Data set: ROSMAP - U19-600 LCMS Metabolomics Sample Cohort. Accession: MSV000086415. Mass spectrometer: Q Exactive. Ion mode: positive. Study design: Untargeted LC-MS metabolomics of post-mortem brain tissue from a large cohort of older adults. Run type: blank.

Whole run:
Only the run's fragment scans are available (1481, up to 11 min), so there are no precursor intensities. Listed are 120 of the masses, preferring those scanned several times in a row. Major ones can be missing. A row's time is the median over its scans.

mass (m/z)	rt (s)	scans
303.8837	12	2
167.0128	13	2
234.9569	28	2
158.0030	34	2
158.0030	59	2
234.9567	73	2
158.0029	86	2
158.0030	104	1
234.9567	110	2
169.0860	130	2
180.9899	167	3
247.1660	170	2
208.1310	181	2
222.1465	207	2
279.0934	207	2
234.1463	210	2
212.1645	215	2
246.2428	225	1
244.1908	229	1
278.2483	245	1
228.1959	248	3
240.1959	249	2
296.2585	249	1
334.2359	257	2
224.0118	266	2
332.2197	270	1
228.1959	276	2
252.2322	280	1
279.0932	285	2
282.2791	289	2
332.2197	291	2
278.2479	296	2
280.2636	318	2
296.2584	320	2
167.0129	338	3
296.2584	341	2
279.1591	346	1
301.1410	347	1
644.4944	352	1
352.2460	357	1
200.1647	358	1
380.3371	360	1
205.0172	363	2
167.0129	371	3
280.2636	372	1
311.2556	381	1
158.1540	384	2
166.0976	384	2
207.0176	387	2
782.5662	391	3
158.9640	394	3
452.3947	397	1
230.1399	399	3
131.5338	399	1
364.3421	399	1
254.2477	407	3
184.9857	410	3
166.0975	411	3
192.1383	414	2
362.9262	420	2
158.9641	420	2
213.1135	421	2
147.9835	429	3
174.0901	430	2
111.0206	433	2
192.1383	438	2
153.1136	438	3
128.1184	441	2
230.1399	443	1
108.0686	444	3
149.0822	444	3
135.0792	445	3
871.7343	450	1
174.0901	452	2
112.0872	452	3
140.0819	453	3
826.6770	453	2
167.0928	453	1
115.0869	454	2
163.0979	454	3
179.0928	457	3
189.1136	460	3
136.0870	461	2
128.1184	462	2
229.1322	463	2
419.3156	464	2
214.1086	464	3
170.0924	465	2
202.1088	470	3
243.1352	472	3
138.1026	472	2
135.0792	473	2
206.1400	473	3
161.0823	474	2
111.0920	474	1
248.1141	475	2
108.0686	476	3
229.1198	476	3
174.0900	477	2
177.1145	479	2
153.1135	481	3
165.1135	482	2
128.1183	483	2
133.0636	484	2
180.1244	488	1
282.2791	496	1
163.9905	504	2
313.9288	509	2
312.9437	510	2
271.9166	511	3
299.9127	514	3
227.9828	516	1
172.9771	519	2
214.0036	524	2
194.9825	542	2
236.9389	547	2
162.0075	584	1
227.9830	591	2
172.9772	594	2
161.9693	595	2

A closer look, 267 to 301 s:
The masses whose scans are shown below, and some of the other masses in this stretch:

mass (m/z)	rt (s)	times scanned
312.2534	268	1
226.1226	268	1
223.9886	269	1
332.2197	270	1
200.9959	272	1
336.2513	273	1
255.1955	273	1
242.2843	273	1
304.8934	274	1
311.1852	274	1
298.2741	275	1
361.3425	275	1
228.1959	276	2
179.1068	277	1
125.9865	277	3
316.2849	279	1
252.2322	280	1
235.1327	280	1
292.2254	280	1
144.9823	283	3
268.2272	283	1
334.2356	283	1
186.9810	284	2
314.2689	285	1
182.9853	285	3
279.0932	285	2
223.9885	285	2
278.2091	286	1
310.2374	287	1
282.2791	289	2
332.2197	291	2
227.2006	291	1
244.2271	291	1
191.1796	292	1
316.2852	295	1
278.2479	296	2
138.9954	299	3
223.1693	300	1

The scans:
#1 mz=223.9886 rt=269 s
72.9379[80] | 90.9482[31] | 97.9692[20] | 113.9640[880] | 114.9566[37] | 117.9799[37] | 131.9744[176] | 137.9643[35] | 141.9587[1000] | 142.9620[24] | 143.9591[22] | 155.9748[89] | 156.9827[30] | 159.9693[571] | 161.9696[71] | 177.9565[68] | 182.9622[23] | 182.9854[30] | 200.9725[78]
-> Reads as inorganic or metal-containing ion.

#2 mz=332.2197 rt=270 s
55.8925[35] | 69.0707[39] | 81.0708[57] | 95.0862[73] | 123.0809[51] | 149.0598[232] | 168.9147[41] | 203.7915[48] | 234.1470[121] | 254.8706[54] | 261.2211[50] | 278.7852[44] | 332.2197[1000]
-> Tentative composition C18H31NNaO3+.
Chance of each structure for C18H31NO3 [M+Na]+:
Melophlin M, CCCCCCCCCCCC(=O)C1=C(O)C(C)N(C)C1=O, p=5%
CC(C)CN(CC(C)C)C(=O)C12CCC(C)(C(=O)O1)C2(C)C, p=5%
none of these, p=90%
Peaks:
m/z 69.0707 C5H9+
m/z 81.0708 C6H9+
m/z 95.0862 C7H11+
m/z 123.0809 C8H11O+
m/z 149.0598 C9H9O2+
m/z 234.1470 C12H21NNaO2+ (loss of C6H10O)
m/z 261.2211 C18H29O+ (loss of H2NNaO2)
m/z 332.2197 C18H31NNaO3+ (precursor)

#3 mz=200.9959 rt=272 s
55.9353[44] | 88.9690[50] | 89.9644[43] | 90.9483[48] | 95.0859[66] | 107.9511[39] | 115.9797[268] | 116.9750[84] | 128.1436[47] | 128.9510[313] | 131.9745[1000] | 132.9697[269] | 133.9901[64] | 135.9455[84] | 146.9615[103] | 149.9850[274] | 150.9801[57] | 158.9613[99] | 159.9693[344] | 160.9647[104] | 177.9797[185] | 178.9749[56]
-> Reads as inorganic or metal-containing ion.

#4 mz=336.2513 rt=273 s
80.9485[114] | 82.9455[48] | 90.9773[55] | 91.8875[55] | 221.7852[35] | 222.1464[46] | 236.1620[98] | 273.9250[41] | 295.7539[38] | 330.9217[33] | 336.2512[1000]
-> Tentative composition C18H35NNaO3+. This scan alone may not settle the call.

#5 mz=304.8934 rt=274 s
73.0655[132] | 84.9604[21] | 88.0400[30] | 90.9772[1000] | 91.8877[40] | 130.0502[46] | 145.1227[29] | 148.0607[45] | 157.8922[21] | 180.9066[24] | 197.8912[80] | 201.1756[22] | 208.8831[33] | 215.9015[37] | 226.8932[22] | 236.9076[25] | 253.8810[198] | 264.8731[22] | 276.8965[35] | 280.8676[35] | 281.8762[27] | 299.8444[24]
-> Reads as inorganic or metal-containing ion.

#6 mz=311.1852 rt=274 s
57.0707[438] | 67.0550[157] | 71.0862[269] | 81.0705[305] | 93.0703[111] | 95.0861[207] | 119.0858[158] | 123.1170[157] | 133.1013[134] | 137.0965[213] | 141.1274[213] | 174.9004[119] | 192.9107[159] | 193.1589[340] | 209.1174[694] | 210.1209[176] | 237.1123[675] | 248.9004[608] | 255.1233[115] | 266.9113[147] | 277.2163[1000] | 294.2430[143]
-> C17H27O5+; most likely C17H26O5 as [M+H]+. No structure assigned.
Peaks:
m/z 57.0707 C4H9+
m/z 67.0550 C5H7+
m/z 71.0862 C5H11+
m/z 81.0705 C6H9+
m/z 93.0703 C7H9+
m/z 95.0861 C7H11+
m/z 119.0858 C9H11+ (loss of C8H16O5)
m/z 123.1170 C9H15+ (loss of C8H12O5)
m/z 133.1013 C10H13+ (loss of C7H14O5)
m/z 137.0965 C9H13O+ (loss of C8H14O4)
m/z 141.1274 C9H17O+ (loss of C8H10O4)
m/z 193.1589 C13H21O+ (loss of C4H6O4)
m/z 209.1174 C12H17O3+ (loss of C5H10O2)
m/z 237.1123 C13H17O4+ (loss of C4H10O)
m/z 255.1233 C13H19O5+ (loss of C4H8)

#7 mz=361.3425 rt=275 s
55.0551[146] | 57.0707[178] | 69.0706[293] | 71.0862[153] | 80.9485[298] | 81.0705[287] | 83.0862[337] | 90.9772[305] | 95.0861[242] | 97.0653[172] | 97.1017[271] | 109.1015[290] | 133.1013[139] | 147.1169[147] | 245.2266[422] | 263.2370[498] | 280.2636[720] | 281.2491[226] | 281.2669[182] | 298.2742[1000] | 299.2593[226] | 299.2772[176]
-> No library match. Tentative formulas, best first: C20H45N2O3+, score 0.31.

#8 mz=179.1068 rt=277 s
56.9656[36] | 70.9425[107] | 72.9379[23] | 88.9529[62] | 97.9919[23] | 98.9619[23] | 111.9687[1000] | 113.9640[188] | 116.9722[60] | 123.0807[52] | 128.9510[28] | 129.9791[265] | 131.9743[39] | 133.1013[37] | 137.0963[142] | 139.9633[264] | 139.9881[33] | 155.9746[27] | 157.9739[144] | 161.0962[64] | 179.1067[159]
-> C11H15O2+; most likely C11H14O2 as [M+H]+. No structure assigned. Some main peaks are unassigned, so the spectrum may be mixed.

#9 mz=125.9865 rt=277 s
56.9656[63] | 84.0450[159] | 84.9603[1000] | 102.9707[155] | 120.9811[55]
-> Probably not a sample metabolite as such: calcium adduct ion, CaC3H4NO2+.

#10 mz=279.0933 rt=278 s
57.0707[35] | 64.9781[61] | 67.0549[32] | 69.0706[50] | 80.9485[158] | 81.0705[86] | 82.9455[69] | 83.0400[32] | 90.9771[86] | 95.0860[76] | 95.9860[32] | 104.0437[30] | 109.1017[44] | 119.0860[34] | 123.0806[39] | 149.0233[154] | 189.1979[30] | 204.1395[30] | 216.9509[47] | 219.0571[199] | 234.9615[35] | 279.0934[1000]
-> Tentative composition C18H16OP+. This scan alone may not settle the call.

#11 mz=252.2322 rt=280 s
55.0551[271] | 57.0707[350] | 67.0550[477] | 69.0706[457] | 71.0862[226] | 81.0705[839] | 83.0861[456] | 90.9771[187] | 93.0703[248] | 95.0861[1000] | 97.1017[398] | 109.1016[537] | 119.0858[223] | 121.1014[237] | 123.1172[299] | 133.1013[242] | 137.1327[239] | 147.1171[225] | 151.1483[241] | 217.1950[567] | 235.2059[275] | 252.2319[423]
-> Tentatively the lipid FA 16:2 amide (C16H29NO, [M+H]+).
Peaks:
m/z 55.0551 C4H7+ (loss of C12H23NO)
m/z 57.0707 C4H9+ (loss of C12H21NO)
m/z 67.0550 C5H7+ (loss of C11H23NO)
m/z 69.0706 C5H9+ (loss of C11H21NO)
m/z 71.0862 C5H11+ (loss of C11H19NO)
m/z 81.0705 C6H9+ (loss of C10H21NO)
m/z 83.0861 C6H11+ (loss of C10H19NO)
m/z 93.0703 C7H9+ (loss of C9H21NO)
m/z 95.0861 C7H11+ (loss of C9H19NO)
m/z 97.1017 C7H13+ (loss of C9H17NO)
m/z 109.1016 C8H13+ (loss of C8H17NO)
m/z 119.0858 C9H11+
m/z 121.1014 C9H13+ (loss of C7H17NO)
m/z 123.1172 C9H15+ (loss of C7H15NO)
m/z 133.1013 C10H13+
m/z 137.1327 C10H17+ (loss of C6H13NO)
m/z 151.1483 C11H19+ (loss of C5H11NO)
m/z 217.1950 C16H25+ (loss of H2O + NH3)
m/z 235.2059 C16H27O+ (loss of NH3)
m/z 252.2319 C16H30NO+ (precursor)

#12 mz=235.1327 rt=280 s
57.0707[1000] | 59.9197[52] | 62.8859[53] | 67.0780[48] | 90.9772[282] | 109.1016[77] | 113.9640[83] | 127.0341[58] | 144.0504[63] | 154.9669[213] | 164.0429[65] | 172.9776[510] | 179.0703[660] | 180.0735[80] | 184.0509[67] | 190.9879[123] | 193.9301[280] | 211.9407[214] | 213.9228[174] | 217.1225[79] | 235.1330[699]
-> C14H19O3+; most likely C14H18O3 as [M+H]+. No structure assigned.

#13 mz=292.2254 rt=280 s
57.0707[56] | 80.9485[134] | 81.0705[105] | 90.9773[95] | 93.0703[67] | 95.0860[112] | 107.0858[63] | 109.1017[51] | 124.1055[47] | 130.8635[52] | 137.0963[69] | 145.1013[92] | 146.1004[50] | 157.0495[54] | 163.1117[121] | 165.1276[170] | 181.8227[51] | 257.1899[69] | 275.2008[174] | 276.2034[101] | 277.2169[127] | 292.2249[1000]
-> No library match. Formula: undetermined. Precursor loses NH3 to 275.2008, H2O + NH3 to 257.1899.

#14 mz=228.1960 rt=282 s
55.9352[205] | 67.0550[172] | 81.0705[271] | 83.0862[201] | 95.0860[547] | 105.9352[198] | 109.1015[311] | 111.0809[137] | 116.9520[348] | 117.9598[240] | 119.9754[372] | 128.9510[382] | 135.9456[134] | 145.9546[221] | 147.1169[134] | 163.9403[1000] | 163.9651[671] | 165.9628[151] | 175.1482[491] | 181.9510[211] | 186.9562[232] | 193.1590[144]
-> The ion is C13H26NO2+. This scan alone may not settle the call. Some main peaks are unassigned, so the spectrum may be mixed.

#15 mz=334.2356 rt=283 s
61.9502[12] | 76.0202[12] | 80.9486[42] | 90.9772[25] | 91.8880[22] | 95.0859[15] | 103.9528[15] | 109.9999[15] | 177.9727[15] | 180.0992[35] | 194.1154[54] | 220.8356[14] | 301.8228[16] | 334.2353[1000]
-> Tentative composition C18H33NNaO3+. This scan alone may not settle the call.

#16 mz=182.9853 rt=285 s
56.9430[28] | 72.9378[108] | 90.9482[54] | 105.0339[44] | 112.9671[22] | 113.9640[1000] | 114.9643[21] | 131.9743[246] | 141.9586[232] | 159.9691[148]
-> Reads as inorganic or metal-containing ion.

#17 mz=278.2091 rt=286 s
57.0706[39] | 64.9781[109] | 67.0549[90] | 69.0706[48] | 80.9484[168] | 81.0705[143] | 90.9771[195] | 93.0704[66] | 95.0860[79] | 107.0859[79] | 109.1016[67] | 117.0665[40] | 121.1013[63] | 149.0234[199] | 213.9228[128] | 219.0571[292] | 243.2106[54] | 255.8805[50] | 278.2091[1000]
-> The ion is C15H29NNaO2+. This ion alone may not settle the call.

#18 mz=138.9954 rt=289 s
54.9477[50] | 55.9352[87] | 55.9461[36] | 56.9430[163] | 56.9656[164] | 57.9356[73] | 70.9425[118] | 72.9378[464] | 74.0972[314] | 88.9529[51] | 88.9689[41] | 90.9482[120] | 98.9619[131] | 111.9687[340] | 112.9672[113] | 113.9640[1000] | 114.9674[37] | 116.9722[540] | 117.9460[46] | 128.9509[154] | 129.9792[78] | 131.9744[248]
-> Reads as inorganic or metal-containing ion.

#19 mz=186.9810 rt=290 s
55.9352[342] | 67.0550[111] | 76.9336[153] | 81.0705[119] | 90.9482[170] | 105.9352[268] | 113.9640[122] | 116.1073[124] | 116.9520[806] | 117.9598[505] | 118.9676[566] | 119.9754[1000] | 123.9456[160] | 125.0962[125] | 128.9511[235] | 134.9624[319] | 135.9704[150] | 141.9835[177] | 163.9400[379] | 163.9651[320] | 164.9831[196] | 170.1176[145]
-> Reads as inorganic or metal-containing ion.

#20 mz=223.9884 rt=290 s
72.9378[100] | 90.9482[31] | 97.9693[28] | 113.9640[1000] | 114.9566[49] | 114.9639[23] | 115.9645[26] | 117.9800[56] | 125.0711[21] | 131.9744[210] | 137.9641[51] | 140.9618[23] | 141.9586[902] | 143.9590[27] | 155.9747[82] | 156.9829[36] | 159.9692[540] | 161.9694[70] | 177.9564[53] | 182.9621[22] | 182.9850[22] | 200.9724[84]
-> Reads as inorganic or metal-containing ion.

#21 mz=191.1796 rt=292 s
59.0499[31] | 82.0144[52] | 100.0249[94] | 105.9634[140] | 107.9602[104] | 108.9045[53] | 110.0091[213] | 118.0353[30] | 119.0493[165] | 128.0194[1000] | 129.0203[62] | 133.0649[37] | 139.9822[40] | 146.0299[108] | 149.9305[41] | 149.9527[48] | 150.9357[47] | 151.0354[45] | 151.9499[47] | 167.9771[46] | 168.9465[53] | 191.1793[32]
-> Tentative composition C14H23+. This scan alone may not settle the call. Some main peaks are unassigned, so the spectrum may be mixed.

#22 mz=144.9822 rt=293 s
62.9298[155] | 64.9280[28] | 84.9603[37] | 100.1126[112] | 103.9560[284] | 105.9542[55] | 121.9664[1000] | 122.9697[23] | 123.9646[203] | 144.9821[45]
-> Reads as inorganic or metal-containing ion.

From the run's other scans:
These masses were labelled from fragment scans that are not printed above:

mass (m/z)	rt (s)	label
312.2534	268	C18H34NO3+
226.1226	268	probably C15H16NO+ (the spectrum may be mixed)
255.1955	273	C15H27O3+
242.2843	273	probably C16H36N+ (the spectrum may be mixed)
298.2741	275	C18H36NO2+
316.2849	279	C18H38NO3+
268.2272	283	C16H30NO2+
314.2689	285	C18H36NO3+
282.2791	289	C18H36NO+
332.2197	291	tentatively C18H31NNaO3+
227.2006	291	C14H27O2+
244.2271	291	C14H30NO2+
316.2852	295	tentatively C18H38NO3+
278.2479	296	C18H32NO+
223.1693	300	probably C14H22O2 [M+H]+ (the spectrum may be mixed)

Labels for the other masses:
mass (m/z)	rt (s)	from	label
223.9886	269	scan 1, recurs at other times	probably an inorganic or metal-containing ion (perhaps background, or a peak's tail)
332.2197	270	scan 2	tentatively C18H31NNaO3+
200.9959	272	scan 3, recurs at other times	probably an inorganic or metal-containing ion (perhaps background, or a peak's tail)
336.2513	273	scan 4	tentatively C18H35NNaO3+
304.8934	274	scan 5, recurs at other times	probably an inorganic or metal-containing ion (perhaps background, or a peak's tail)
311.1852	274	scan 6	probably C17H26O5 [M+H]+
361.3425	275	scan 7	not assigned
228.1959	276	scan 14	probably C13H26NO2+ (the spectrum may be mixed)
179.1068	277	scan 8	probably C11H14O2 [M+H]+ (the spectrum may be mixed)
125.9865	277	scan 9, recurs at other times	probably a calcium adduct ion (perhaps background, or a peak's tail)
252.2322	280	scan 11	tentatively FA 16:2 amide, C16H29NO [M+H]+
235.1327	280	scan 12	probably C14H18O3 [M+H]+
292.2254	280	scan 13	not assigned
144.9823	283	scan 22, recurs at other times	probably an inorganic or metal-containing ion (perhaps background, or a peak's tail)
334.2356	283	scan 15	tentatively C18H33NNaO3+
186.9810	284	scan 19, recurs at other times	probably an inorganic or metal-containing ion (perhaps background, or a peak's tail)
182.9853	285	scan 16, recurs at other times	probably an inorganic or metal-containing ion (perhaps background, or a peak's tail)
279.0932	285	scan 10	tentatively C18H16OP+
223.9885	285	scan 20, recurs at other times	probably an inorganic or metal-containing ion (perhaps background, or a peak's tail)
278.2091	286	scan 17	probably C15H29NNaO2+
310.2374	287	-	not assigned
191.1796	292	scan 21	tentatively C14H23+ (the spectrum may be mixed)
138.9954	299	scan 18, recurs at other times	probably an inorganic or metal-containing ion (perhaps background, or a peak's tail)